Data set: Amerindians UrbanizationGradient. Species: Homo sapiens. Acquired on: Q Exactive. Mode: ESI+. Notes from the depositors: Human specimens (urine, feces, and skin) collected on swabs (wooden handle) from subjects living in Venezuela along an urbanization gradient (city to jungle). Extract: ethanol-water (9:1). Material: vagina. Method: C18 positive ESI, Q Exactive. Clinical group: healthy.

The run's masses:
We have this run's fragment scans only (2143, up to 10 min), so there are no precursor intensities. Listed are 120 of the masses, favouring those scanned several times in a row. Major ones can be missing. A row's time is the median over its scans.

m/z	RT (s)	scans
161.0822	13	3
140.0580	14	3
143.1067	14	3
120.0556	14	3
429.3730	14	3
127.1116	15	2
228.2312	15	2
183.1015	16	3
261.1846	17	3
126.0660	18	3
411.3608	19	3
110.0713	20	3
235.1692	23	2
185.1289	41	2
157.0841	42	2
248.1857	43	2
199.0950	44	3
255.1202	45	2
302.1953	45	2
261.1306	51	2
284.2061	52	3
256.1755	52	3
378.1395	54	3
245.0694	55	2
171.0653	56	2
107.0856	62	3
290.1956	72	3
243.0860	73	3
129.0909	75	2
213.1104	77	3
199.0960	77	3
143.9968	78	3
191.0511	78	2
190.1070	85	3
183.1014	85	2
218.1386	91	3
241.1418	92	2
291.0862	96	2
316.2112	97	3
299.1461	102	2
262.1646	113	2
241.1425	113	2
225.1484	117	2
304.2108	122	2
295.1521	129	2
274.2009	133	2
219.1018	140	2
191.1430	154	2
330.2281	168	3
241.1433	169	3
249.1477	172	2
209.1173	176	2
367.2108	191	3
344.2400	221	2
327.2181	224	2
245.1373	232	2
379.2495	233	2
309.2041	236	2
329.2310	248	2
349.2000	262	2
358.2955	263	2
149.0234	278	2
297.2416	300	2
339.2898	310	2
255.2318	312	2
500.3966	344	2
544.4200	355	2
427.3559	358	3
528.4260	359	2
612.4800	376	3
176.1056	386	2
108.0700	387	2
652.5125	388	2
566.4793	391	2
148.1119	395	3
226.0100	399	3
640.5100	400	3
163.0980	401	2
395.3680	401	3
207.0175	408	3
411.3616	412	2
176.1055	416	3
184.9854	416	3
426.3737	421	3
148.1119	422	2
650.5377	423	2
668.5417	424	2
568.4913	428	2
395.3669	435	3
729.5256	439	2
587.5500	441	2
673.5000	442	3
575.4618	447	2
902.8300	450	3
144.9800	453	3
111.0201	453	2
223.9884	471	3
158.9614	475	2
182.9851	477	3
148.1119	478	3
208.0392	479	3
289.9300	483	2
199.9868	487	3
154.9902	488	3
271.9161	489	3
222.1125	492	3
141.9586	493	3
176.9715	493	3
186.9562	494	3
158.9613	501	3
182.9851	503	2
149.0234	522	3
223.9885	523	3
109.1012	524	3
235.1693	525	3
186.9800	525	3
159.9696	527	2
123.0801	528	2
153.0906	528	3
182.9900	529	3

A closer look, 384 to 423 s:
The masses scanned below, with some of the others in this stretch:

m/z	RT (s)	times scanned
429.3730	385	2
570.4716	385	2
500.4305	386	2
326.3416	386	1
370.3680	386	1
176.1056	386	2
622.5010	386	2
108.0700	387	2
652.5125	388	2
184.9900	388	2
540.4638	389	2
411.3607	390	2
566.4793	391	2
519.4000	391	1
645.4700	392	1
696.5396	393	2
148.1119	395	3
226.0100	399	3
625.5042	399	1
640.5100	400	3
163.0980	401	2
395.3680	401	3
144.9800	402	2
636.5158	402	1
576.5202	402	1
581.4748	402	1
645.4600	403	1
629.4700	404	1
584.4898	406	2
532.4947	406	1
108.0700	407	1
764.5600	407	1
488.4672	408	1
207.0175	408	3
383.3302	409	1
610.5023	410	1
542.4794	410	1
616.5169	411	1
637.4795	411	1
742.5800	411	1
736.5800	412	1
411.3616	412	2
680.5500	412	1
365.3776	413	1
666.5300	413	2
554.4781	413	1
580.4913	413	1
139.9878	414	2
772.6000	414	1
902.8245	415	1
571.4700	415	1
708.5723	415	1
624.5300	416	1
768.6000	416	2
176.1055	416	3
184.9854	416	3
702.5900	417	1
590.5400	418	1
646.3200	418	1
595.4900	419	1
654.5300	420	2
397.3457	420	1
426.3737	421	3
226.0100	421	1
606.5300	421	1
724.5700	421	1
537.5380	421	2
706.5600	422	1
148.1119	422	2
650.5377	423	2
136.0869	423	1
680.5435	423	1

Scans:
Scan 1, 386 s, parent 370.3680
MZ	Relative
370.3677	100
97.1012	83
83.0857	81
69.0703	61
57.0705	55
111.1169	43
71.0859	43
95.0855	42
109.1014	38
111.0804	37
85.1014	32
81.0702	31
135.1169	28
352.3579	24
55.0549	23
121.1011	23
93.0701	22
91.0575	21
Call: Ion formula C23H48NO2+; adduct and structure open. Estimated probability 0.96. Likely class: Fatty Acyls.
Peaks:
  55.0549 = C4H7+
  57.0705 = C4H9+
  69.0703 = C5H9+
  71.0859 = C5H11+
  81.0702 = C6H9+
  83.0857 = C6H11+
  85.1014 = C6H13+
  93.0701 = C7H9+
  95.0855 = C7H11+
  97.1012 = C7H13+
  109.1014 = C8H13+
  111.0804 = C7H11O+
  111.1169 = C8H15+
  352.3579 = C23H46NO+ (H2O lost)
  370.3677 = precursor

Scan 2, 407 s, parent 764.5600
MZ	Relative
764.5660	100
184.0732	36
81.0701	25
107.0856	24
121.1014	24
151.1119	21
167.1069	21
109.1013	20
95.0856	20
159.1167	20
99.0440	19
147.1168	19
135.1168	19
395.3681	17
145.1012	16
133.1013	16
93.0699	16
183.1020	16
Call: [M+H]+ of PC O-36:6, C44H78NO7P (rule-based lipid annotation).
Peaks:
  81.0701 = C6H9+
  93.0699 = C7H9+
  95.0856 = C7H11+
  99.0440 = C5H7O2+
  107.0856 = C8H11+
  109.1013 = C8H13+
  145.1012 = C11H13+
  147.1168 = C11H15+
  151.1119 = C10H15O+
  159.1167 = C12H15+
  167.1069 = C10H15O2+
  183.1020 = C10H15O3+
  184.0732 = C5H15NO4P+
  395.3681 = C29H47+
  764.5660 = precursor

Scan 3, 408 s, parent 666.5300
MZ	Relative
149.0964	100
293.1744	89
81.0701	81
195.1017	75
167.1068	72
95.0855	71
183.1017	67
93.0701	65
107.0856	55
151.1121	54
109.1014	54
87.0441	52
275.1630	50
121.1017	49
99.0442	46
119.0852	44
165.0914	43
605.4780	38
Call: Tentative composition C39H72NO7+. A better scan would help confirm this. Estimated probability 0.82.
Peaks:
  81.0701 = C6H9+
  87.0441 = C4H7O2+
  93.0701 = C7H9+
  95.0855 = C7H11+
  99.0442 = C5H7O2+
  107.0856 = C8H11+
  109.1014 = C8H13+
  119.0852 = C9H11+
  149.0964 = C10H13O+
  151.1121 = C10H15O+
  165.0914 = C10H13O2+
  167.1068 = C10H15O2+
  183.1017 = C10H15O3+
  195.1017 = C11H15O3+
  275.1630 = C17H23O3+
  293.1744 = C17H25O4+
  605.4780 = C37H65O6+ (C2H7NO lost)

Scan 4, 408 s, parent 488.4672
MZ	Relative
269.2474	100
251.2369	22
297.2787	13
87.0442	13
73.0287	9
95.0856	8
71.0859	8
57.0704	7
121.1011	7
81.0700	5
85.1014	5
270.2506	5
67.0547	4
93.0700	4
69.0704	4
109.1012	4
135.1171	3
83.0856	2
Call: Small ions: 95.0856 C7H11+, 87.0442 C4H7O2+, 81.0700 C6H9+, 73.0287 C3H5O2+, 71.0859 C5H11+, 57.0704 C4H9+. Ranked ion formulas (unconfirmed): C29H62NO4+ 0.13.

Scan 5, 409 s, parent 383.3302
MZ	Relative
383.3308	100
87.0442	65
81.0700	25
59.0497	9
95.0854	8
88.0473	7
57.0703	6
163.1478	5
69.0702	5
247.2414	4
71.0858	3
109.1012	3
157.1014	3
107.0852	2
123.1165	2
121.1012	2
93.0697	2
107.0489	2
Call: Ion formula C27H43O+; adduct and structure open.

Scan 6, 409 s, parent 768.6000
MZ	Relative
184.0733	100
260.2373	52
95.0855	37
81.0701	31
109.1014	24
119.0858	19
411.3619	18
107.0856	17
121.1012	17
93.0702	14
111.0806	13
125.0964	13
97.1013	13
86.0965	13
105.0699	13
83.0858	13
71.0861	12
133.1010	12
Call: Small ions: 119.0858 C9H11+, 109.1014 C8H13+, 107.0856 C8H11+, 105.0699 C8H9+, 97.1013 C7H13+, 95.0855 C7H11+, 93.0702 C7H9+, 86.0965 C5H12N+, 83.0858 C6H11+, 81.0701 C6H9+, 71.0861 C5H11+.

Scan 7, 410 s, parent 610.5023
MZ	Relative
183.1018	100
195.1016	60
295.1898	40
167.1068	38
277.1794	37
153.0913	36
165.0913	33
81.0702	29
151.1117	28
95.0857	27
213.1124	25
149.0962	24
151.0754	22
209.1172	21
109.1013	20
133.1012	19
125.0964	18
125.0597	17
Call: Ranked ion formulas (unconfirmed): C36H68NO6+ 0.57. The first would be C36H64O6 as [M+NH4]+. Assuming C36H68NO6+: assigned product ions: 295.1898 C17H27O4+, 277.1794 C17H25O3+, 213.1124 C11H17O4+, 209.1172 C12H17O3+, 195.1016 C11H15O3+, 183.1018 C10H15O3+, 167.1068 C10H15O2+, 165.0913 C10H13O2+, 153.0913 C9H13O2+, 151.1117 C10H15O+, 151.0754 C9H11O2+, 149.0962 C10H13O+, 125.0597 C7H9O2+, 109.1013 C8H13+, 95.0857 C7H11+, 81.0702 C6H9+.

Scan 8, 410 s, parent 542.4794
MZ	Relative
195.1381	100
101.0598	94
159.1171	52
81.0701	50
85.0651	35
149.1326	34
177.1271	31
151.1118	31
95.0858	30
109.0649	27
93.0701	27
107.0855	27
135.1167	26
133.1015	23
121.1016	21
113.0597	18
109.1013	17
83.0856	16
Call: Ranked ion formulas (unconfirmed): C32H64NO5+ 0.68. The first would be C32H60O5 as [M+NH4]+. Assuming C32H64NO5+: fragment formulas: 195.1381 C12H19O2+, 177.1271 C12H17O+, 159.1171 C12H15+, 151.1118 C10H15O+, 149.1326 C11H17+, 113.0597 C6H9O2+, 109.1013 C8H13+, 109.0649 C7H9O+, 107.0855 C8H11+, 101.0598 C5H9O2+, 95.0858 C7H11+, 93.0701 C7H9+, 85.0651 C5H9O+, 83.0856 C6H11+, 81.0701 C6H9+.

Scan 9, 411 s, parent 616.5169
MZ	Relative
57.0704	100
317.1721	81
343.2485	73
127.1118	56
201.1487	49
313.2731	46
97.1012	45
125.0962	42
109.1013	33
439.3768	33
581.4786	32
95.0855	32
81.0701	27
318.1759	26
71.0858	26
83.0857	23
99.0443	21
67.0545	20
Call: Mass differences fit H2O + NH3 to 581.4786. Small ions: 109.1013 C8H13+, 97.1012 C7H13+, 95.0855 C7H11+, 83.0857 C6H11+, 81.0701 C6H9+, 71.0858 C5H11+, 67.0545 C5H7+, 57.0704 C4H9+.

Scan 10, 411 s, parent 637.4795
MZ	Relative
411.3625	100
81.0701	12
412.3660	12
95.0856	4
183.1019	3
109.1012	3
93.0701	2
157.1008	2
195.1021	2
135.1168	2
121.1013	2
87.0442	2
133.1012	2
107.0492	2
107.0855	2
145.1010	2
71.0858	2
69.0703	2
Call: Small ions: 81.0701 C6H9+. Ranked ion formulas (unconfirmed): C36H65N2O7+ 0.12.

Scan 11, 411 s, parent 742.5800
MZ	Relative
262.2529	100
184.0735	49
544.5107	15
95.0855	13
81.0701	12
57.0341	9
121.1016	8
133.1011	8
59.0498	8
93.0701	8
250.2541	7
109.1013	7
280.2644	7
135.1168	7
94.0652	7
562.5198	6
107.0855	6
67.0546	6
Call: Small ions: 109.1013 C8H13+, 107.0855 C8H11+, 95.0855 C7H11+, 94.0652 C6H8N+, 93.0701 C7H9+, 81.0701 C6H9+, 67.0546 C5H7+, 59.0498 C3H7O+, 57.0341 C3H5O+.

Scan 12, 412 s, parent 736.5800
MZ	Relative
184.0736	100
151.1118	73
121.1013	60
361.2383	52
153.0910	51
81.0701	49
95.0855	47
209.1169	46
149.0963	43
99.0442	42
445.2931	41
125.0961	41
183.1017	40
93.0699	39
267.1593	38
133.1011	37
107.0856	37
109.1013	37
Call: Small ions: 109.1013 C8H13+, 107.0856 C8H11+, 95.0855 C7H11+, 93.0699 C7H9+, 81.0701 C6H9+.

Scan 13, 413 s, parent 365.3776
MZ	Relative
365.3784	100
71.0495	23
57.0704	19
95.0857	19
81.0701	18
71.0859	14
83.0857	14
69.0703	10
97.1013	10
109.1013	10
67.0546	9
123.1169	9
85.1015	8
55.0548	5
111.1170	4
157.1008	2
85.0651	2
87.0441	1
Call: Tentative composition C25H49O+. Estimated probability 0.89.
Candidates for C25H48O [M+H]+, with the chance of each:
  CCCCCCCCCCCCCCCCCCCCCC=CC(C)=O (in silico) (0.08)
  CC=CC(=O)CCCCCCCCCCCCCCCCCCCCC (in silico) (0.04)
  none of these (0.88)
Peaks:
  55.0548 = C4H7+
  57.0704 = C4H9+
  67.0546 = C5H7+
  69.0703 = C5H9+
  71.0495 = C4H7O+
  71.0859 = C5H11+
  81.0701 = C6H9+
  83.0857 = C6H11+
  85.0651 = C5H9O+
  85.1015 = C6H13+
  95.0857 = C7H11+
  97.1013 = C7H13+
  109.1013 = C8H13+
  111.1170 = C8H15+
  123.1169 = C9H15+
  365.3784 = precursor

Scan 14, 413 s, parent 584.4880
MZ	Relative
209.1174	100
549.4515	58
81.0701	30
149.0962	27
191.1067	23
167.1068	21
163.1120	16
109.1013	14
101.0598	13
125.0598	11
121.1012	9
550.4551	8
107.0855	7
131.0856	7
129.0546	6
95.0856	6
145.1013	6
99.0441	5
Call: Mass differences fit H2O + NH3 to 549.4515. Ranked ion formulas (unconfirmed): C34H66NO6+ 0.75. The first would be C34H62O6 as [M+NH4]+. Assuming C34H66NO6+: assigned ions: 549.4515 C34H61O5+, 209.1174 C12H17O3+, 191.1067 C12H15O2+, 167.1068 C10H15O2+, 163.1120 C11H15O+, 149.0962 C10H13O+, 145.1013 C11H13+, 131.0856 C10H11+, 129.0546 C6H9O3+, 125.0598 C7H9O2+, 109.1013 C8H13+, 107.0855 C8H11+, 101.0598 C5H9O2+, 99.0441 C5H7O2+, 95.0856 C7H11+, 81.0701 C6H9+.

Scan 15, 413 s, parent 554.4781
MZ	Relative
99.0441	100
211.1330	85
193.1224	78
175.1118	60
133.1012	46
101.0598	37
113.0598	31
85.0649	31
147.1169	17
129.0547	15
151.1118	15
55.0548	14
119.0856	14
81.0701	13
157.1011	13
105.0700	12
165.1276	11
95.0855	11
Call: Tentative composition C33H64NO5+. A better scan would help confirm this. Estimated probability 0.84.
Peaks:
  55.0548 = C4H7+
  81.0701 = C6H9+
  85.0649 = C5H9O+
  95.0855 = C7H11+
  99.0441 = C5H7O2+
  101.0598 = C5H9O2+
  105.0700 = C8H9+
  113.0598 = C6H9O2+
  119.0856 = C9H11+
  129.0547 = C6H9O3+
  147.1169 = C11H15+
  151.1118 = C10H15O+
  157.1011 = C12H13+
  165.1276 = C11H17O+
  175.1118 = C12H15O+
  193.1224 = C12H17O2+
  211.1330 = C12H19O3+

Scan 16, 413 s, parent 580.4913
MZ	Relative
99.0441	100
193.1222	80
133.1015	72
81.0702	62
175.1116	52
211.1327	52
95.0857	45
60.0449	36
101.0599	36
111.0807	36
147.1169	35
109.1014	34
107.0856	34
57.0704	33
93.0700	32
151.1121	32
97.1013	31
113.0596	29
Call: Ranked ion formulas (unconfirmed): C35H66NO5+ 0.56. Assuming C35H66NO5+: assigned ions: 211.1327 C12H19O3+, 193.1222 C12H17O2+, 175.1116 C12H15O+, 151.1121 C10H15O+, 147.1169 C11H15+, 113.0596 C6H9O2+, 111.0807 C7H11O+, 109.1014 C8H13+, 107.0856 C8H11+, 101.0599 C5H9O2+, 99.0441 C5H7O2+, 97.1013 C7H13+, 95.0857 C7H11+, 93.0700 C7H9+, 81.0702 C6H9+, 57.0704 C4H9+.

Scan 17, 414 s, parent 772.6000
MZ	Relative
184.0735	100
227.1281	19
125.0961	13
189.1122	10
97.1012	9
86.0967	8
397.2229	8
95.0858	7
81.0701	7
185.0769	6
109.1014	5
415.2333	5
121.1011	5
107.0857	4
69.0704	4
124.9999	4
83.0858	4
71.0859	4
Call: Small ions: 109.1014 C8H13+, 97.1012 C7H13+, 95.0858 C7H11+, 86.0967 C5H12N+, 81.0701 C6H9+.

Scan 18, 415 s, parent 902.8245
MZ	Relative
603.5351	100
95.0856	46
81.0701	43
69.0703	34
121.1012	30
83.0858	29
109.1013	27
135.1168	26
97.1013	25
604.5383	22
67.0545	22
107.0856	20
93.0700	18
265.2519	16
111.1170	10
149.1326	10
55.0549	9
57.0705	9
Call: Small ions: 149.1326 C11H17+, 111.1170 C8H15+, 109.1013 C8H13+, 107.0856 C8H11+, 97.1013 C7H13+, 95.0856 C7H11+, 93.0700 C7H9+, 83.0858 C6H11+, 81.0701 C6H9+, 69.0703 C5H9+, 67.0545 C5H7+, 57.0705 C4H9+, 55.0549 C4H7+.

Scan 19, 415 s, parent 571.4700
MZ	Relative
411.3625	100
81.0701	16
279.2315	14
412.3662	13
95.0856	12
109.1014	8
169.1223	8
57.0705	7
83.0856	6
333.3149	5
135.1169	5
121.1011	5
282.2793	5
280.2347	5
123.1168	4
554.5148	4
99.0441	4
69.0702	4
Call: Tentative composition C37H63O4+. This spectrum alone may not be enough to confirm it. Estimated probability 0.63.
Peaks:
  57.0705 = C4H9+
  81.0701 = C6H9+
  83.0856 = C6H11+
  95.0856 = C7H11+
  99.0441 = C5H7O2+
  109.1014 = C8H13+
  123.1168 = C9H15+
  169.1223 = C10H17O2+
  279.2315 = C18H31O2+
  333.3149 = C23H41O+
  411.3625 = C29H47O+

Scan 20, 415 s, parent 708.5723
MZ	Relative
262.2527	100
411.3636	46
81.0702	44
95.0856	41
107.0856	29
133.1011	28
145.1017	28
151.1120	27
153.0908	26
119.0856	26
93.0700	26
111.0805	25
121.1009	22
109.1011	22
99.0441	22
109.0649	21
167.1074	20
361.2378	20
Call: Small ions: 145.1017 C11H13+, 119.0856 C9H11+, 109.1011 C8H13+, 107.0856 C8H11+, 95.0856 C7H11+, 93.0700 C7H9+, 81.0702 C6H9+. Ranked ion formulas (unconfirmed): C49H74NO2+ 0.12.

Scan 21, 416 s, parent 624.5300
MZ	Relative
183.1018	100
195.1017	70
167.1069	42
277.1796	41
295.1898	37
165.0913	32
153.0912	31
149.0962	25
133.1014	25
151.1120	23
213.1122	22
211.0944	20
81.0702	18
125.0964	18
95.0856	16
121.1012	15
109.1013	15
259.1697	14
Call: Small ions: 109.1013 C8H13+, 95.0856 C7H11+, 81.0702 C6H9+.

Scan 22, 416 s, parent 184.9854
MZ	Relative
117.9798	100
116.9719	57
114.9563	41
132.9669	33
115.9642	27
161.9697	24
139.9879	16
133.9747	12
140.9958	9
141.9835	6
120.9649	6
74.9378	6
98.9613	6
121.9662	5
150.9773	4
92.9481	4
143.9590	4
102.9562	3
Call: Reads as inorganic or metal-containing ion. Estimated probability 0.80.

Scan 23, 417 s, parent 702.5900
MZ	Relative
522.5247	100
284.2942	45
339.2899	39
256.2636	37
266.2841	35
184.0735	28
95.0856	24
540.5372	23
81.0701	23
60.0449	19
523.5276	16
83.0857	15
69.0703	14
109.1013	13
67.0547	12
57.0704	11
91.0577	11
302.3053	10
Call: Likely formula C40H79NO8 ([M+H]+, ion C40H80NO8+). Estimated probability 0.89.
Peaks:
  57.0704 = C4H9+
  60.0449 = C2H6NO+
  67.0547 = C5H7+
  69.0703 = C5H9+
  81.0701 = C6H9+
  83.0857 = C6H11+
  95.0856 = C7H11+
  109.1013 = C8H13+
  256.2636 = C16H34NO+
  266.2841 = C18H36N+
  284.2942 = C18H38NO+
  302.3053 = C18H40NO2+
  339.2899 = C21H39O3+
  522.5247 = C34H68NO2+
  540.5372 = C34H70NO3+

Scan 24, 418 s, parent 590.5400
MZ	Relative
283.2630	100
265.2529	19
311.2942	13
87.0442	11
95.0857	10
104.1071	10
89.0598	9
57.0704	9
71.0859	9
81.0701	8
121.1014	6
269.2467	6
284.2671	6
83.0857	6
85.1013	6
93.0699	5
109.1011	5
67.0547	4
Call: Small ions: 104.1071 C5H14NO+, 95.0857 C7H11+, 93.0699 C7H9+, 89.0598 C4H9O2+, 87.0442 C4H7O2+, 85.1013 C6H13+, 83.0857 C6H11+, 81.0701 C6H9+, 71.0859 C5H11+, 57.0704 C4H9+.

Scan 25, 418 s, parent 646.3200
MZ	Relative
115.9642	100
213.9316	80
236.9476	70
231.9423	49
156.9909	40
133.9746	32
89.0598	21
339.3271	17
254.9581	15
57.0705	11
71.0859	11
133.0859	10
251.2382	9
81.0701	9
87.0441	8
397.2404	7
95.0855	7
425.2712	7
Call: Small ions: 95.0855 C7H11+, 89.0598 C4H9O2+, 87.0441 C4H7O2+, 81.0701 C6H9+, 71.0859 C5H11+, 57.0705 C4H9+. Possible markers: 89.0598 (polyethylene glycol unit).

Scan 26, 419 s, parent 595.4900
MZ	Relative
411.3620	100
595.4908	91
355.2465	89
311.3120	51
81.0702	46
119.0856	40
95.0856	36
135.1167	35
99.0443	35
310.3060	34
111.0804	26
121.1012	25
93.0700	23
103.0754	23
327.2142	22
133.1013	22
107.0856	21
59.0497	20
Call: Tentative composition C36H67O6+. This spectrum alone may not be enough to confirm it. Estimated probability 0.57.
Peaks:
  59.0497 = C3H7O+
  81.0702 = C6H9+
  93.0700 = C7H9+
  95.0856 = C7H11+
  99.0443 = C5H7O2+
  103.0754 = C5H11O2+
  107.0856 = C8H11+
  111.0804 = C7H11O+
  119.0856 = C9H11+
  355.2465 = C20H35O5+
  595.4908 = precursor

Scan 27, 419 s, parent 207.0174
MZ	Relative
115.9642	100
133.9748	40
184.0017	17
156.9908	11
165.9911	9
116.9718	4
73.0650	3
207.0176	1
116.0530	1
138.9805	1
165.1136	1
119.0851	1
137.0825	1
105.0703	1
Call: Reads as inorganic or metal-containing ion. A better scan would help confirm this. Estimated probability 0.78.

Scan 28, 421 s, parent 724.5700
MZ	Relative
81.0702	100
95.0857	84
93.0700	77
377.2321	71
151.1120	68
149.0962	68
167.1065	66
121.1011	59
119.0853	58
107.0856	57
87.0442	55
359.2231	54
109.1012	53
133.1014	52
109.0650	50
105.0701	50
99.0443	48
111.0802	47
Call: Elutes with scan 23, and the two masses fit one molecule, C40H79NO8, as [M+H]+ there and [M+Na]+ here. Probably HexCer 34:0;O2, C40H79NO8, as [M+Na]+. This ion alone may not settle the call. Estimated probability 0.74.
Peaks:
  81.0702 = C6H9+
  87.0442 = C4H7O2+
  93.0700 = C7H9+
  95.0857 = C7H11+
  99.0443 = C5H7O2+
  105.0701 = C8H9+
  107.0856 = C8H11+
  109.0650 = C7H9O+
  109.1012 = C8H13+
  111.0802 = C7H11O+
  119.0853 = C9H11+
  149.0962 = C10H13O+
  151.1120 = C10H15O+
  167.1065 = C10H15O2+
  359.2231 = C22H31O4+

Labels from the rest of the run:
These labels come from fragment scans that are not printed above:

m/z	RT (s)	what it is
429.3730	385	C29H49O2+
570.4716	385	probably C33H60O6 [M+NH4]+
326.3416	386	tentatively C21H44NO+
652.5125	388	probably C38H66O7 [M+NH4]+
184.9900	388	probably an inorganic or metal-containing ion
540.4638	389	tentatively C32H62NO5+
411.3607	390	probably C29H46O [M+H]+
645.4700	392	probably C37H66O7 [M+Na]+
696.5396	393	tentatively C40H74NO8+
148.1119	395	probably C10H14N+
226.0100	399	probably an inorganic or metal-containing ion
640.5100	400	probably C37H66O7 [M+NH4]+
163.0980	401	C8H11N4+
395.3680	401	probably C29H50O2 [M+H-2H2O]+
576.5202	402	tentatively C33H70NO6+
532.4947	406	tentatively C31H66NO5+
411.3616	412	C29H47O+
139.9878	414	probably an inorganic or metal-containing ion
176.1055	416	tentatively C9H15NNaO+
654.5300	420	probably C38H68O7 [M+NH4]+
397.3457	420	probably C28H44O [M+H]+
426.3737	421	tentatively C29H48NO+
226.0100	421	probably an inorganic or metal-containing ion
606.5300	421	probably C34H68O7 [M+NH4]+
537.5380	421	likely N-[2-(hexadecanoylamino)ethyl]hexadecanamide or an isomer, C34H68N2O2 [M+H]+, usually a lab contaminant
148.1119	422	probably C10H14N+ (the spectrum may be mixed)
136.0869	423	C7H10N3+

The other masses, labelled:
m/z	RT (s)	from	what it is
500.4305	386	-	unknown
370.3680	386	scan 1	C23H48NO2+
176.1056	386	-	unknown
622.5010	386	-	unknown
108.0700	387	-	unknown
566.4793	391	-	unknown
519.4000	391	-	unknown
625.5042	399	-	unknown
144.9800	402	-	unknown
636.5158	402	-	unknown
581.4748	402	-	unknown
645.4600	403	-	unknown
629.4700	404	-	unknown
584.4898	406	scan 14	unknown
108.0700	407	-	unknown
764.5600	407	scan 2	PC O-36:6, C44H78NO7P [M+H]+
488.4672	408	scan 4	unknown
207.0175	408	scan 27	probably an inorganic or metal-containing ion
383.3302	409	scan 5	probably C27H43O+
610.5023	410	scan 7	unknown
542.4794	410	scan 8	unknown
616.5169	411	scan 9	unknown
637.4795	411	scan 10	unknown
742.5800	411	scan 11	unknown
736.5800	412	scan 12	unknown
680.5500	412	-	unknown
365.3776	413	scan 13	tentatively C25H49O+
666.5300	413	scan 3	tentatively C39H72NO7+
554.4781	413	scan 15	tentatively C33H64NO5+
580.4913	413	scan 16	unknown
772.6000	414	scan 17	unknown
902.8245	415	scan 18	unknown
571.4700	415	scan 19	tentatively C37H63O4+
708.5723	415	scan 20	unknown
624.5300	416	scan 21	unknown
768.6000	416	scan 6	unknown
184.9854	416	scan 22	probably an inorganic or metal-containing ion
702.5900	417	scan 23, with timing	probably [M+H]+ of the molecule that gives 724.5700 (likely HexCer 34:0;O2)
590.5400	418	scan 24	unknown
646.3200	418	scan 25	unknown
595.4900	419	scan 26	tentatively C36H67O6+
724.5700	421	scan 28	likely HexCer 34:0;O2, C40H79NO8 [M+Na]+
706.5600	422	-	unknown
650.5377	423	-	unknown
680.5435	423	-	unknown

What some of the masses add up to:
- At 421 s, 2 masses probably come from one molecule, likely HexCer 34:0;O2 (C40H79NO8): 724.5700 [M+Na]+ and 702.5900 [M+H]+.